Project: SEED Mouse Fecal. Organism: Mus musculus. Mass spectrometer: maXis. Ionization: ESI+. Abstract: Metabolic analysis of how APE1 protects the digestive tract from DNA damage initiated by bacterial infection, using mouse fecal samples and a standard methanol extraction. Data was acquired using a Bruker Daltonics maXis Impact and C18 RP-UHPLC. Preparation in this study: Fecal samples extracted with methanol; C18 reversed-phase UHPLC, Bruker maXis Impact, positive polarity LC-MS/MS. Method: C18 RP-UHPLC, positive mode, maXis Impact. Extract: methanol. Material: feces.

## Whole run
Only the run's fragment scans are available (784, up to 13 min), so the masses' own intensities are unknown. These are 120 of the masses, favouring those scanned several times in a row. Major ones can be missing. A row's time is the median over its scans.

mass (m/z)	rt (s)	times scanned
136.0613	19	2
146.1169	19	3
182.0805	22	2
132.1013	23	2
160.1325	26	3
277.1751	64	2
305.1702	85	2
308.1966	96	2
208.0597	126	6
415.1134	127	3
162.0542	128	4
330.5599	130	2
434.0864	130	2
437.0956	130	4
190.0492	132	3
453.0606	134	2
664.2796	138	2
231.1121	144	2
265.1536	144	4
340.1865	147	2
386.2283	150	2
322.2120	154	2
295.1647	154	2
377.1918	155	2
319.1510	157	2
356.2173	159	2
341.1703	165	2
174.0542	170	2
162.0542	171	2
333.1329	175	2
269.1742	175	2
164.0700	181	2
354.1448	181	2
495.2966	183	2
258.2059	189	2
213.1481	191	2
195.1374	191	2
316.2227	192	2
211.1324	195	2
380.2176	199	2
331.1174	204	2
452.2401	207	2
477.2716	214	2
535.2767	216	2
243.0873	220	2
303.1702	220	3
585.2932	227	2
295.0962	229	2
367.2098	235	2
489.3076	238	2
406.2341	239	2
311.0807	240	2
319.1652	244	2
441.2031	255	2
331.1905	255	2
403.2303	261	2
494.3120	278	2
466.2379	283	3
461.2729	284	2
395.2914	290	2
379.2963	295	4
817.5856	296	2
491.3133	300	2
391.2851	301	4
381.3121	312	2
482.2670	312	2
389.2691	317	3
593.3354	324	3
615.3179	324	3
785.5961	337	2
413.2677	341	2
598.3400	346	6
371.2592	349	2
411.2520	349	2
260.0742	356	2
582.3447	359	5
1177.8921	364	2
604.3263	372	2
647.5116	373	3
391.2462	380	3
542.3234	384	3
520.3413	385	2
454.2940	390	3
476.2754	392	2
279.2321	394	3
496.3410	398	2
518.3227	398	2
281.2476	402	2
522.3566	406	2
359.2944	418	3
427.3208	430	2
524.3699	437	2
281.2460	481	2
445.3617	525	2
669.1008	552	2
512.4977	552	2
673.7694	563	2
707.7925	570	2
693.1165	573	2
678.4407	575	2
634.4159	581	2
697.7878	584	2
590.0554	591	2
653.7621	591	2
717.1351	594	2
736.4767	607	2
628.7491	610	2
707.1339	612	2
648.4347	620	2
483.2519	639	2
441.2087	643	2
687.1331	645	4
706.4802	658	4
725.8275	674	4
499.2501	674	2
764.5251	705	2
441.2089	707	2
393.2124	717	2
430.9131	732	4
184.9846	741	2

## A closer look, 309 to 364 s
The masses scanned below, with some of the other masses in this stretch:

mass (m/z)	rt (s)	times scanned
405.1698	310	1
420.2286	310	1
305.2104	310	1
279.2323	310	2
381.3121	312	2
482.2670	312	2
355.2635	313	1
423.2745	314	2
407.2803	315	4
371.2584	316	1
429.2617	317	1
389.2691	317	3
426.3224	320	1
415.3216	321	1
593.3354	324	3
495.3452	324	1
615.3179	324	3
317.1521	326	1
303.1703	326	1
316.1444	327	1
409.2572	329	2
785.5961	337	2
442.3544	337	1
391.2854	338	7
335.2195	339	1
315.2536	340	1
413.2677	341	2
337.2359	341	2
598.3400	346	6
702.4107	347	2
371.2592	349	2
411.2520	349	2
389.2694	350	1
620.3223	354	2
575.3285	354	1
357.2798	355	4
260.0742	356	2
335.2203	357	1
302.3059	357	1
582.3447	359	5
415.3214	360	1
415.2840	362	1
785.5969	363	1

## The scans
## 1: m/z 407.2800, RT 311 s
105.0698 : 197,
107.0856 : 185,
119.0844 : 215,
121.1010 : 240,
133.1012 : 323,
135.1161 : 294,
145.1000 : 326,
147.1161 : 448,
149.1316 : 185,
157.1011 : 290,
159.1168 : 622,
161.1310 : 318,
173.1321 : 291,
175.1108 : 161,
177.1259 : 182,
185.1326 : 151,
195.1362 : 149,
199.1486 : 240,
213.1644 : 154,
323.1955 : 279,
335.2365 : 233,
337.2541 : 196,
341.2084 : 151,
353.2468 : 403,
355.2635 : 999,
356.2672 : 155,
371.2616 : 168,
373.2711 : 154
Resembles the [M+H-2H2O]+ spectrum of 1beta,3alpha,7alpha-Trihydroxy-5beta-cholan-24-oic Acid (CC(CCC(=O)O)C1CCC2C3C(O)CC4CC(O)CC(O)C4(C)C3CCC12C, m/z 373.2737); the precursor differs by +H2O2. That gives C24H39O5+. Reads as two hydroxyls across a double bond. The scaffold is a hypothesis.
Peak assignments:
  353.2468 C24H33O2+ (loss of 3 H2O)
  213.1644 C16H21+
  199.1486 C15H19+
  195.1362 C12H19O2+
  185.1326 C14H17+
  177.1259 C12H17O+
  175.1108 C12H15O+
  173.1321 C13H17+
  161.1310 C12H17+
  159.1168 C12H15+
  157.1011 C12H13+
  149.1316 C11H17+
  147.1161 C11H15+
  145.1000 C11H13+
  135.1161 C10H15+
  133.1012 C10H13+
  121.1010 C9H13+
  119.0844 C9H11+
  107.0856 C8H11+
  105.0698 C8H9+

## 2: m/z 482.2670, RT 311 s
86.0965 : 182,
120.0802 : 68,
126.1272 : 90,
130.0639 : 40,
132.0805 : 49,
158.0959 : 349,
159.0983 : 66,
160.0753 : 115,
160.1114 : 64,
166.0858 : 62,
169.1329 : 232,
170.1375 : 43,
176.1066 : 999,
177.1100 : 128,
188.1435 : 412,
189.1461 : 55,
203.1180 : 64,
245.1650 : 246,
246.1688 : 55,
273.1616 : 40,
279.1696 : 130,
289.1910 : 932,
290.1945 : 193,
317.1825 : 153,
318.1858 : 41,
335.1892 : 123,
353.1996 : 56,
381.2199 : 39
Small ions: 126.1272 C8H16N+, 86.0965 C5H12N+. Possible markers: 86.0965 (leucine or isoleucine immonium).

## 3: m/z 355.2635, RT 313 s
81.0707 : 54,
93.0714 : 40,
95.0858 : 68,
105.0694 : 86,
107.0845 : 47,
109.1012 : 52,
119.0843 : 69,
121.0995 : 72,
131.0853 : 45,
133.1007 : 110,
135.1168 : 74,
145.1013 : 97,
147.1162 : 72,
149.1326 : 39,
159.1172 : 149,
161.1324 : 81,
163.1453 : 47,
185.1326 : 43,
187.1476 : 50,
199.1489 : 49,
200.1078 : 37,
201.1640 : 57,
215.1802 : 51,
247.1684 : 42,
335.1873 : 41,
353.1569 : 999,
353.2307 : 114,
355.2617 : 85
Ion formula probably C24H35O2+. Some main peaks are unassigned, so the spectrum may be mixed.

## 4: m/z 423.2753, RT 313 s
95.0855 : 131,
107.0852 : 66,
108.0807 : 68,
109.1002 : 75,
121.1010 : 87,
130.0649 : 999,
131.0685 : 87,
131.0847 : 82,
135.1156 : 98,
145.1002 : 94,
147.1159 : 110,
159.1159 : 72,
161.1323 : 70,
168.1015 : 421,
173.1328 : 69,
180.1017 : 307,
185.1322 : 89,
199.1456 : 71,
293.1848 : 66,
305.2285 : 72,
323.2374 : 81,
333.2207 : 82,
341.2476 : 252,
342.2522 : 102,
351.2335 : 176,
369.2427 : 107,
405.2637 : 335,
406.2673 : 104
Ion formula probably C24H39O6+. This scan alone may not settle the call. Some main peaks are unassigned, so the spectrum may be mixed.

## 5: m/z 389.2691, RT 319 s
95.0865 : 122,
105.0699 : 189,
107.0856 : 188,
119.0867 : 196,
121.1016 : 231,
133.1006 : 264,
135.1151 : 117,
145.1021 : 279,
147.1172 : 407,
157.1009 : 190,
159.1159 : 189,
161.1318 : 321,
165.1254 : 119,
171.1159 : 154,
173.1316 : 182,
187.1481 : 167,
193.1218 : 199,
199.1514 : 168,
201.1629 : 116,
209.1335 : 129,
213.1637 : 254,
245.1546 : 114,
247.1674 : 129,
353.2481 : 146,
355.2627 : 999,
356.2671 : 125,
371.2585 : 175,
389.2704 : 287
Composition C24H37O4+; not identified further. Estimated probability 1.00.
Peak assignments:
  389.2704 precursor
  371.2585 C24H35O3+ (loss of H2O)
  353.2481 C24H33O2+ (loss of 2 H2O)
  247.1674 C16H23O2+
  245.1546 C16H21O2+
  213.1637 C16H21+
  209.1335 C16H17+
  201.1629 C15H21+
  193.1218 C12H17O2+
  187.1481 C14H19+
  173.1316 C13H17+
  171.1159 C13H15+
  165.1254 C11H17O+
  161.1318 C12H17+
  159.1159 C12H15+
  157.1009 C12H13+
  147.1172 C11H15+
  145.1021 C11H13+
  135.1151 C10H15+
  133.1006 C10H13+
  121.1016 C9H13+
  119.0867 C9H11+
  107.0856 C8H11+
  105.0699 C8H9+
  95.0865 C7H11+

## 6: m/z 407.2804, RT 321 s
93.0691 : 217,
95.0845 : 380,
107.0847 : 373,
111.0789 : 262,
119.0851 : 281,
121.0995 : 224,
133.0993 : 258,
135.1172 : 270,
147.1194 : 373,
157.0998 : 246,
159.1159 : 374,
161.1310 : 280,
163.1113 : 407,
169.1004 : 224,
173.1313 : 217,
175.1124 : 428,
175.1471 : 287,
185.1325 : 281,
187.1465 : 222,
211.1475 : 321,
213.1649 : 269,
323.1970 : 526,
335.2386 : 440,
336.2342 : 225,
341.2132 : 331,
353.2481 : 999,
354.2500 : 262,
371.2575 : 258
Tentatively CC(CCC(=O)O)C1CCC2C3C(=O)C(O)C4CC(O)CCC4(C)C3CCC12C or a related isomer (C24H38O5, [M+H]+). Estimated probability 0.60.
Peak assignments:
  371.2575 C24H35O3+ (loss of 2 H2O)
  353.2481 C24H33O2+ (loss of 3 H2O)
  341.2132 C22H29O3+
  335.2386 C24H31O+
  323.1970 C22H27O2+
  213.1649 C16H21+
  211.1475 C16H19+
  187.1465 C14H19+
  185.1325 C14H17+
  175.1471 C13H19+
  175.1124 C12H15O+
  173.1313 C13H17+
  169.1004 C13H13+
  163.1113 C11H15O+
  161.1310 C12H17+
  159.1159 C12H15+
  157.0998 C12H13+
  135.1172 C10H15+
  133.0993 C10H13+
  121.0995 C9H13+
  119.0851 C9H11+
  111.0789 C7H11O+
  107.0847 C8H11+
  95.0845 C7H11+
  93.0691 C7H9+

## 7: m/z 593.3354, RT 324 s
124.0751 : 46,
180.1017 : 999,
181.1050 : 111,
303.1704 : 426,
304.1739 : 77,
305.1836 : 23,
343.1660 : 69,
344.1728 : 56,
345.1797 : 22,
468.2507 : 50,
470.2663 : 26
Tentatively Urobilinogen, CCC1=C(C)C(Cc2[nH]c(Cc3[nH]c(CC4NC(=O)C(C)=C4CC)c(C)c3CCC(=O)O)c(CCC(=O)O)c2C)NC1=O (C33H44N4O6, [M+H]+). Estimated probability 0.65.
Peak assignments:
  344.1728 C22H22N3O+
  303.1704 C17H23N2O3+
  180.1017 C10H14NO2+
  124.0751 C7H10NO+
Possible structures for C33H44N4O6 [M+H]+ (probability):
  Urobilinogen, CCC1=C(C)C(Cc2[nH]c(Cc3[nH]c(CC4NC(=O)C(C)=C4CC)c(C)c3CCC(=O)O)c(CCC(=O)O)c2C)NC1=O, p=0.65
  CCC1=C(C)C(Cc2[nH]c(Cc3[nH]c(CC4NC(=O)C(CC)=C4C)c(C)c3CCC(=O)O)c(CCC(=O)O)c2C)NC1=O, p=0.06
  something else, p=0.29

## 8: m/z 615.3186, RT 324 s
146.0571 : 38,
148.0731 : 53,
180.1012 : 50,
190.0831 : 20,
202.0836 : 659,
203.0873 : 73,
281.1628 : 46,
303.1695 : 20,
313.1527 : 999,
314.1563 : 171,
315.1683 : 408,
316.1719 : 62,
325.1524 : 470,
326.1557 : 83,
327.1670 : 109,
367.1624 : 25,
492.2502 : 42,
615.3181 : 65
Appears at about the same time as scan 7, and together they fit one molecule, C33H44N4O6, as [M+H]+ there and [M+Na]+ here. Tentatively Urobilinogen, CCC1=C(C)C(Cc2[nH]c(Cc3[nH]c(CC4NC(=O)C(C)=C4CC)c(C)c3CCC(=O)O)c(CCC(=O)O)c2C)NC1=O (C33H44N4O6, [M+Na]+). Estimated probability 0.57.
Peak assignments:
  615.3181 precursor
  180.1012 C10H14NO2+
  148.0731 C7H11NNaO+
Possible structures for C33H44N4O6 [M+Na]+ (probability):
  Urobilinogen, CCC1=C(C)C(Cc2[nH]c(Cc3[nH]c(CC4NC(=O)C(C)=C4CC)c(C)c3CCC(=O)O)c(CCC(=O)O)c2C)NC1=O, p=0.57
  CCC1=C(C)C(Cc2[nH]c(Cc3[nH]c(CC4NC(=O)C(CC)=C4C)c(C)c3CCC(=O)O)c(CCC(=O)O)c2C)NC1=O, p=0.16
  something else, p=0.27

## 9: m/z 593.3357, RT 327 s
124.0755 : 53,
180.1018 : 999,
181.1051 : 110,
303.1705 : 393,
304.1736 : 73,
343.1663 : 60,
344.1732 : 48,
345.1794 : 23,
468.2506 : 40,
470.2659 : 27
Tentatively Urobilinogen, CCC1=C(C)C(Cc2[nH]c(Cc3[nH]c(CC4NC(=O)C(C)=C4CC)c(C)c3CCC(=O)O)c(CCC(=O)O)c2C)NC1=O (C33H44N4O6, [M+H]+). Estimated probability 0.65.
Peak assignments:
  344.1732 C22H22N3O+
  180.1018 C10H14NO2+
  124.0755 C7H10NO+
Possible structures for C33H44N4O6 [M+H]+ (probability):
  Urobilinogen, CCC1=C(C)C(Cc2[nH]c(Cc3[nH]c(CC4NC(=O)C(C)=C4CC)c(C)c3CCC(=O)O)c(CCC(=O)O)c2C)NC1=O, p=0.65
  CCC1=C(C)C(Cc2[nH]c(Cc3[nH]c(CC4NC(=O)C(CC)=C4C)c(C)c3CCC(=O)O)c(CCC(=O)O)c2C)NC1=O, p=0.06
  something else, p=0.29

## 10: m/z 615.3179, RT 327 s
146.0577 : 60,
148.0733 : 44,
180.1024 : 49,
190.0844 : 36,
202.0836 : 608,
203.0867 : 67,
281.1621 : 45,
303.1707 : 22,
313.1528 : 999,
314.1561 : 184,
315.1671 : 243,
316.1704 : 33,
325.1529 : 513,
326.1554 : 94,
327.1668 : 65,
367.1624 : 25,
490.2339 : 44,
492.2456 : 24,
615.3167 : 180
Elutes with scan 7, and together they fit one molecule, C33H44N4O6, as [M+H]+ there and [M+Na]+ here. [M+Na]+ of C33H44N4O6, probably Urobilinogen, CCC1=C(C)C(Cc2[nH]c(Cc3[nH]c(CC4NC(=O)C(C)=C4CC)c(C)c3CCC(=O)O)c(CCC(=O)O)c2C)NC1=O. Estimated probability 0.72. Likely class: Tetrapyrroles and derivatives.
Peak assignments:
  615.3167 precursor
  180.1024 C10H14NO2+
  148.0733 C7H11NNaO+
  146.0577 C7H9NNaO+
Possible structures for C33H44N4O6 [M+Na]+ (probability):
  Urobilinogen, CCC1=C(C)C(Cc2[nH]c(Cc3[nH]c(CC4NC(=O)C(C)=C4CC)c(C)c3CCC(=O)O)c(CCC(=O)O)c2C)NC1=O, p=0.72
  CCC1=C(C)C(Cc2[nH]c(Cc3[nH]c(CC4NC(=O)C(CC)=C4C)c(C)c3CCC(=O)O)c(CCC(=O)O)c2C)NC1=O, p=0.08
  something else, p=0.20

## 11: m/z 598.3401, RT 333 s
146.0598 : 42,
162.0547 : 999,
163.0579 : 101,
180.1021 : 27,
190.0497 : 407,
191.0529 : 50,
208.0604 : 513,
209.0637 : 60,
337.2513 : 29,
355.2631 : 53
Formula candidates: C31H52NO8S+ 0.23; C34H48NO8+ 0.18.

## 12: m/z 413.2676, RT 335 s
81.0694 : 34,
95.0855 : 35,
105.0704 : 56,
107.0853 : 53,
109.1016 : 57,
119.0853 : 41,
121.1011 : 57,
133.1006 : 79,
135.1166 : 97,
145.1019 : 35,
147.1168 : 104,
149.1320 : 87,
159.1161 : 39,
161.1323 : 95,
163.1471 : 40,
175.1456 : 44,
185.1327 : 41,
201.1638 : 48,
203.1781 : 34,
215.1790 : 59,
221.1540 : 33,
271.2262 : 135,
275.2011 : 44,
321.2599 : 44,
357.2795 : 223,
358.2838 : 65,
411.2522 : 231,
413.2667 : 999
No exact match. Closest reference: ChenoDeoxyCholic acid, CC(CCC(=O)O)C1CCC2C3C(O)CC4CC(O)CCC4(C)C3CCC12C ([M+Na]+ 415.2819), shifted by -2.0157 (-H2). Ion C24H38NaO4+, neutral C24H38O4. The scaffold is a hypothesis.
Peak assignments:
  413.2667 precursor
  321.2599 C24H33+
  275.2011 C18H27O2+
  221.1540 C14H21O2+
  215.1790 C16H23+
  201.1638 C15H21+
  185.1327 C14H17+
  163.1471 C12H19+
  161.1323 C12H17+
  159.1161 C12H15+
  149.1320 C11H17+
  147.1168 C11H15+
  145.1019 C11H13+
  135.1166 C10H15+
  133.1006 C10H13+
  121.1011 C9H13+
  119.0853 C9H11+
  109.1016 C8H13+
  107.0853 C8H11+
  105.0704 C8H9+
  95.0855 C7H11+

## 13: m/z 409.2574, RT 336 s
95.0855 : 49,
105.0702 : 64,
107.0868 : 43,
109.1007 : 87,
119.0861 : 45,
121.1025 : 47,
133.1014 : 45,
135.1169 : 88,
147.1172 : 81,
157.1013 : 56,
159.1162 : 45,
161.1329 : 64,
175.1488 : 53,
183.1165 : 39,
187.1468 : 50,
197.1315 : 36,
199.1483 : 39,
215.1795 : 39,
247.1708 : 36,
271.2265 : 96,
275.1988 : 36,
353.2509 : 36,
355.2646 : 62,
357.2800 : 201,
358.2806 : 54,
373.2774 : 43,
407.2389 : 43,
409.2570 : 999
Ion formula probably C23H37O6+. This scan alone may not settle the call. Estimated probability 0.75.
Peak assignments:
  409.2570 precursor
  275.1988 C18H27O2+
  271.2265 C16H31O3+
  247.1708 C16H23O2+
  215.1795 C16H23+
  199.1483 C15H19+
  197.1315 C15H17+
  187.1468 C14H19+
  183.1165 C14H15+
  175.1488 C13H19+
  161.1329 C12H17+
  159.1162 C12H15+
  157.1013 C12H13+
  147.1172 C11H15+
  135.1169 C10H15+
  133.1014 C10H13+
  121.1025 C9H13+
  119.0861 C9H11+
  109.1007 C8H13+
  107.0868 C8H11+
  105.0702 C8H9+
  95.0855 C7H11+
Possible structures for C23H36O6 [M+H]+ (probability):
  Mevinic acid, CCC(C)C(=O)OC1CCC=C2C=CC(C)C(CCC(O)CC(O)CC(=O)O)C21, p=0.17
  something else, p=0.83

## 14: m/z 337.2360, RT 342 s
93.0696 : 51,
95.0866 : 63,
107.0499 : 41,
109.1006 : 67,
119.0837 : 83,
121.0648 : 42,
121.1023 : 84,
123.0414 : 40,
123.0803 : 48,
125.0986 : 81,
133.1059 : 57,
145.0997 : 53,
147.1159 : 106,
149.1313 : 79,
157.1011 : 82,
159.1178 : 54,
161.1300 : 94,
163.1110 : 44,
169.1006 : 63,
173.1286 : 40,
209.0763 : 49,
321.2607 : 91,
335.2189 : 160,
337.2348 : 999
Ion C18H34NaO4+, likely [M+Na]+ of C18H34O4; structure open. This ion alone may not settle the call. Estimated probability 0.84.
Peak assignments:
  337.2348 precursor
  209.0763 C9H14NaO4+
  163.1110 C11H15O+
  159.1178 C12H15+
  157.1011 C12H13+
  147.1159 C11H15+
  123.0803 C8H11O+
  123.0414 C5H8NaO2+
  121.1023 C9H13+
  121.0648 C8H9O+
  109.1006 C8H13+
  107.0499 C7H7O+
  95.0866 C7H11+
  93.0696 C7H9+

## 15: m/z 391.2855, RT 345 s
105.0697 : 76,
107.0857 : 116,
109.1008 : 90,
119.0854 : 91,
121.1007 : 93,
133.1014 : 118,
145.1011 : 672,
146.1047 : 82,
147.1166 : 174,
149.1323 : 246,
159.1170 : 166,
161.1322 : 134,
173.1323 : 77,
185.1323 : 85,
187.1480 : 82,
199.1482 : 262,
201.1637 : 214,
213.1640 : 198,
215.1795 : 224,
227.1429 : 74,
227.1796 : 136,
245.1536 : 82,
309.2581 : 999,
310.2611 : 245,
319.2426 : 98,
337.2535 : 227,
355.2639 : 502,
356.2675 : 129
Elutes with scan 12, and together they fit one molecule, C24H38O4, as [M+Na]+ there and [M+H]+ here. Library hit: 12-Ketolithocholic acid; C24H38O4; [M+H]+; CC(CCC(=O)O)C1CCC2C3CCC4CC(O)CCC4(C)C3CC(=O)C12C.
Peak assignments:
  355.2639 C24H35O2+ (loss of 2 H2O)
  337.2535 C24H33O+ (loss of 3 H2O)
  319.2426 C24H31+
  309.2581 C23H33+
  245.1536 C16H21O2+
  227.1796 C17H23+
  215.1795 C16H23+
  213.1640 C16H21+
  201.1637 C15H21+
  199.1482 C15H19+
  187.1480 C14H19+
  185.1323 C14H17+
  173.1323 C13H17+
  161.1322 C12H17+
  159.1170 C12H15+
  149.1323 C11H17+
  147.1166 C11H15+
  145.1011 C11H13+
  133.1014 C10H13+
  121.1007 C9H13+
  119.0854 C9H11+
  109.1008 C8H13+
  107.0857 C8H11+
  105.0697 C8H9+

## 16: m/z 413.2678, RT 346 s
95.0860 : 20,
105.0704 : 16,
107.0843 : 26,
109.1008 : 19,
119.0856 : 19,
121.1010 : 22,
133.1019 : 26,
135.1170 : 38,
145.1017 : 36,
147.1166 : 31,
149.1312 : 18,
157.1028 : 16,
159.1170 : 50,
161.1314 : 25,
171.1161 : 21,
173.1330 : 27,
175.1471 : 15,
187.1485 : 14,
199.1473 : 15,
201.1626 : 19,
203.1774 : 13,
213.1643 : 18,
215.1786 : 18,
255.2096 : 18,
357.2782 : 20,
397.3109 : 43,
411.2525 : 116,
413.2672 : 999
Elutes with scan 15, and the two masses fit one molecule, C24H38O4, as [M+H]+ there and [M+Na]+ here. The ion is then C24H38NaO4+.
Peak assignments:
  413.2672 precursor
  213.1643 C16H21+
  187.1485 C14H19+
  173.1330 C13H17+
  171.1161 C13H15+
  161.1314 C12H17+
  159.1170 C12H15+
  147.1166 C11H15+
  145.1017 C11H13+
  135.1170 C10H15+
  133.1019 C10H13+
  121.1010 C9H13+
  119.0856 C9H11+
  109.1008 C8H13+
  105.0704 C8H9+
  95.0860 C7H11+

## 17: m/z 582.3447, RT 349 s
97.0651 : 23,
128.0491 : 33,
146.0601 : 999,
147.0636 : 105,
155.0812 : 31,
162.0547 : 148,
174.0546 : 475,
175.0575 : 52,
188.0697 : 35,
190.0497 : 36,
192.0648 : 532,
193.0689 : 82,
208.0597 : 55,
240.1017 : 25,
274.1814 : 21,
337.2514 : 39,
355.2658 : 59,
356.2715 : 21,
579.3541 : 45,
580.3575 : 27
Formula candidates: C34H48NO7+ 0.21.

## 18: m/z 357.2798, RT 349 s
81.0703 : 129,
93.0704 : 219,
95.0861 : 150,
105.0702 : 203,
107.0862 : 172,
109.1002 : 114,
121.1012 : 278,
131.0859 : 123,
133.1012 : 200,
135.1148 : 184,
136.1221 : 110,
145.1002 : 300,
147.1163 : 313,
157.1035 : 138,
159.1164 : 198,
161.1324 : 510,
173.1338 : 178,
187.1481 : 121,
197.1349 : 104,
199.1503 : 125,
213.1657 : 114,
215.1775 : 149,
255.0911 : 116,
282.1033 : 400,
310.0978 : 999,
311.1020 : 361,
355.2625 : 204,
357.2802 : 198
Ion formula probably C24H37O2+. Estimated probability 0.84. Likely class: Steroids and steroid derivatives.
Peak assignments:
  357.2802 precursor
  215.1775 C16H23+
  187.1481 C14H19+
  173.1338 C13H17+
  161.1324 C12H17+
  159.1164 C12H15+
  147.1163 C11H15+
  145.1002 C11H13+
  135.1148 C10H15+
  133.1012 C10H13+
  131.0859 C10H11+
  121.1012 C9H13+
  109.1002 C8H13+
  107.0862 C8H11+
  105.0702 C8H9+
  95.0861 C7H11+
  93.0704 C7H9+
  81.0703 C6H9+

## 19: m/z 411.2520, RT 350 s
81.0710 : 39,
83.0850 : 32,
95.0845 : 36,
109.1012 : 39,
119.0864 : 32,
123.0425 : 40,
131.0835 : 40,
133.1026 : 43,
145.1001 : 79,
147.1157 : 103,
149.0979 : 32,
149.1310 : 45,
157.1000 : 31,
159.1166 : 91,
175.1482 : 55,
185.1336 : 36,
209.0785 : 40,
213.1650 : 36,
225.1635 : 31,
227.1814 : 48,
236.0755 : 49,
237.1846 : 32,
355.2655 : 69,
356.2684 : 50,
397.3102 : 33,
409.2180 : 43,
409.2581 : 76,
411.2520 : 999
Ion formula probably C24H36NaO4+. This scan alone may not settle the call. Estimated probability 0.78.
Peak assignments:
  411.2520 precursor
  237.1846 C15H25O2+
  225.1635 C17H21+
  213.1650 C16H21+
  185.1336 C14H17+
  175.1482 C13H19+
  159.1166 C12H15+
  145.1001 C11H13+
  119.0864 C9H11+
  109.1012 C8H13+
  83.0850 C6H11+
  81.0710 C6H9+

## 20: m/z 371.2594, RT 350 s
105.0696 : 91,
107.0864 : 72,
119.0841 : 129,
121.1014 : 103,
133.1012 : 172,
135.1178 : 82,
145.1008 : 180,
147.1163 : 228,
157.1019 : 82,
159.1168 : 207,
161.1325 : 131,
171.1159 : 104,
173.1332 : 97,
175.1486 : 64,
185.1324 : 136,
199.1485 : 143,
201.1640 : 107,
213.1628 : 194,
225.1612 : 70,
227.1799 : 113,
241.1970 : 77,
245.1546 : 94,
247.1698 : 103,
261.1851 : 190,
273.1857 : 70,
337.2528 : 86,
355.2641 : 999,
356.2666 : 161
Composition C24H35O3+; not identified further. Estimated probability 1.00. Likely class: Steroids and steroid derivatives.
Peak assignments:
  273.1857 C18H25O2+ (loss of C6H10O)
  261.1851 C17H25O2+
  247.1698 C16H23O2+
  245.1546 C16H21O2+
  241.1970 C18H25+
  227.1799 C17H23+
  225.1612 C17H21+
  213.1628 C16H21+
  201.1640 C15H21+
  199.1485 C15H19+
  185.1324 C14H17+
  175.1486 C13H19+
  173.1332 C13H17+
  171.1159 C13H15+
  161.1325 C12H17+
  159.1168 C12H15+
  157.1019 C12H13+
  147.1163 C11H15+
  145.1008 C11H13+
  135.1178 C10H15+
  133.1012 C10H13+
  121.1014 C9H13+
  119.0841 C9H11+
  107.0864 C8H11+
  105.0696 C8H9+

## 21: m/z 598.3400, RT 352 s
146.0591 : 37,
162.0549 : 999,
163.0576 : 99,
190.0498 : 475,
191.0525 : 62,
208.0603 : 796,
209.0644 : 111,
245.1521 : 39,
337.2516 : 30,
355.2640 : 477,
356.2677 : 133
Formula candidates: C31H52NO8S+ 0.17. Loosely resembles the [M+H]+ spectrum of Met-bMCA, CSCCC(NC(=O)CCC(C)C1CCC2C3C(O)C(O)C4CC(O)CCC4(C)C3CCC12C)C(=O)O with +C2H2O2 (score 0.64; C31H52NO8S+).

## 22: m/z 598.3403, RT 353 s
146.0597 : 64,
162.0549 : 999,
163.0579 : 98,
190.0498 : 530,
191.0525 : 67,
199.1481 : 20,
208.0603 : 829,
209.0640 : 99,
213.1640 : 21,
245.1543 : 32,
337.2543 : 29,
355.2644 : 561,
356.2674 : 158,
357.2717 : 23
Formula candidates: C31H52NO8S+ 0.19. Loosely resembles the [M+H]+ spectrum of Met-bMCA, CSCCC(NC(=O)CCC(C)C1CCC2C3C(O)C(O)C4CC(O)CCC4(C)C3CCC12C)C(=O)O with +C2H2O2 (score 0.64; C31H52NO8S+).

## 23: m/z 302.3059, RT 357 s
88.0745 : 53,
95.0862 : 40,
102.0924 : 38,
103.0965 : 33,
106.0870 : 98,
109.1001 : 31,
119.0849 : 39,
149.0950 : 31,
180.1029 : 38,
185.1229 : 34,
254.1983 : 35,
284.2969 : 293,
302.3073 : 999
Composition C18H40NO2+; not identified further. Estimated probability 1.00.
Peak assignments:
  302.3073 precursor
  284.2969 C18H38NO+ (loss of H2O)
  109.1001 C8H13+
  95.0862 C7H11+

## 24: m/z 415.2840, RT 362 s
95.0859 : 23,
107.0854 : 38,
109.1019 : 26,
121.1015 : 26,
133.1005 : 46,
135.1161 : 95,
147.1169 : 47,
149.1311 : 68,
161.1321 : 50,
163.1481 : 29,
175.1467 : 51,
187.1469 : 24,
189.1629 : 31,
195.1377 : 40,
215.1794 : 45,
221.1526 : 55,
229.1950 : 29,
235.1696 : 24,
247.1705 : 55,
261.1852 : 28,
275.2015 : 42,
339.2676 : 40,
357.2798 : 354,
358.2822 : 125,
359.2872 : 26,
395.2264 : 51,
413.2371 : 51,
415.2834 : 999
[M+Na]+ of C24H40O4: ChenoDeoxyCholic acid, CC(CCC(=O)O)C1CCC2C3C(O)CC4CC(O)CCC4(C)C3CCC12C, or an isomer much like it. Estimated probability 0.95.
Peak assignments:
  415.2834 precursor
  357.2798 C24H37O2+
  275.2015 C18H27O2+
  261.1852 C17H25O2+
  247.1705 C16H23O2+
  235.1696 C15H23O2+
  229.1950 C17H25+
  215.1794 C16H23+
  195.1377 C12H19O2+
  189.1629 C14H21+
  163.1481 C12H19+
  161.1321 C12H17+
  147.1169 C11H15+
  135.1161 C10H15+
  133.1005 C10H13+
  121.1015 C9H13+
  109.1019 C8H13+
  107.0854 C8H11+
  95.0859 C7H11+

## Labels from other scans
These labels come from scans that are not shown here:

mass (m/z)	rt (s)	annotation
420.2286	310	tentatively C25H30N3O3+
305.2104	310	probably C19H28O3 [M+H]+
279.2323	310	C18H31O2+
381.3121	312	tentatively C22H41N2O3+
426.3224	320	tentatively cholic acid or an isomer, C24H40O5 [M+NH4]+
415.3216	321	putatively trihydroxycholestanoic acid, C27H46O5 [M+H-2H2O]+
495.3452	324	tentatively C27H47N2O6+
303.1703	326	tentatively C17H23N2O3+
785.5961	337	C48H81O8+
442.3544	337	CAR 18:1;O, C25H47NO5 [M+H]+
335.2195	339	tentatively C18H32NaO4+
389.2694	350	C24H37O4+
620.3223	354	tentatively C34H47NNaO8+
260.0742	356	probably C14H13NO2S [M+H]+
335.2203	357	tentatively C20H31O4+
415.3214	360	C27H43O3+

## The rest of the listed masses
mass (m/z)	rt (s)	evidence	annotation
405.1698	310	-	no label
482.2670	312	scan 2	no label
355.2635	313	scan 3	tentatively C24H35O2+ (the spectrum may be mixed)
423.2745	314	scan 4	tentatively C24H39O6+ (the spectrum may be mixed)
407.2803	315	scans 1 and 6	tentatively CC(CCC(=O)O)C1CCC2C3C(=O)C(O)C4CC(O)CCC4(C)C3CCC12C or an isomer, C24H38O5 [M+H]+
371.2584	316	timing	probably [M+H-2H2O]+ of the molecule that gives 407.2803 (C24H38O5)
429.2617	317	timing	probably [M+Na]+ of the molecule that gives 407.2803 (C24H38O5)
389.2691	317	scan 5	C24H37O4+
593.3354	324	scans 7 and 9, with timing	probably [M+H]+ of the molecule that gives 615.3179 (likely Urobilinogen)
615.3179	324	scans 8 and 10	likely Urobilinogen, C33H44N4O6 [M+Na]+
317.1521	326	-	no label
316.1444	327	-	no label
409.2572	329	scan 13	tentatively C23H37O6+
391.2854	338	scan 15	putatively 12-Ketolithocholic acid, C24H38O4 [M+H]+
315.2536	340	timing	probably [M+H]+ of the molecule that gives 337.2359 (C18H34O4)
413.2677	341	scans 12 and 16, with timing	probably [M+Na]+ of the molecule that gives 391.2854 (putatively 12-Ketolithocholic acid)
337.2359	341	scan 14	probably C18H34O4 [M+Na]+
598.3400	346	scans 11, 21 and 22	no label
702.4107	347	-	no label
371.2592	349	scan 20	C24H35O3+
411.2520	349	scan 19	tentatively C24H36NaO4+
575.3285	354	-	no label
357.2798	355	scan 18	tentatively C24H37O2+
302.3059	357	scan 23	C18H40NO2+
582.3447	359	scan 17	no label
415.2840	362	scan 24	ChenoDeoxyCholic acid or an isomer, C24H40O4 [M+Na]+
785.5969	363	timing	probably [2M+H]+ of the molecule that gives 415.2840 (ChenoDeoxyCholic acid or an isomer)

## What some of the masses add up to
- At 315 s, 3 masses probably come from one molecule, tentatively CC(CCC(=O)O)C1CCC2C3C(=O)C(O)C4CC(O)CCC4(C)C3CCC12C or an isomer (C24H38O5): 407.2803 [M+H]+, 429.2617 [M+Na]+ and 371.2584 [M+H-2H2O]+.
- At 324 s, 2 masses probably come from one molecule, likely Urobilinogen (C33H44N4O6): 615.3179 [M+Na]+ and 593.3354 [M+H]+.
- At 338 s, 2 masses probably come from one molecule, putatively 12-Ketolithocholic acid (C24H38O4): 391.2854 [M+H]+ and 413.2677 [M+Na]+.
- At 341 s, 2 masses probably come from one molecule, C18H34O4: 337.2359 [M+Na]+ and 315.2536 [M+H]+.
- At 362 s, 2 masses probably come from one molecule, ChenoDeoxyCholic acid or an isomer (C24H40O4): 415.2840 [M+Na]+ and 785.5969 [2M+H]+.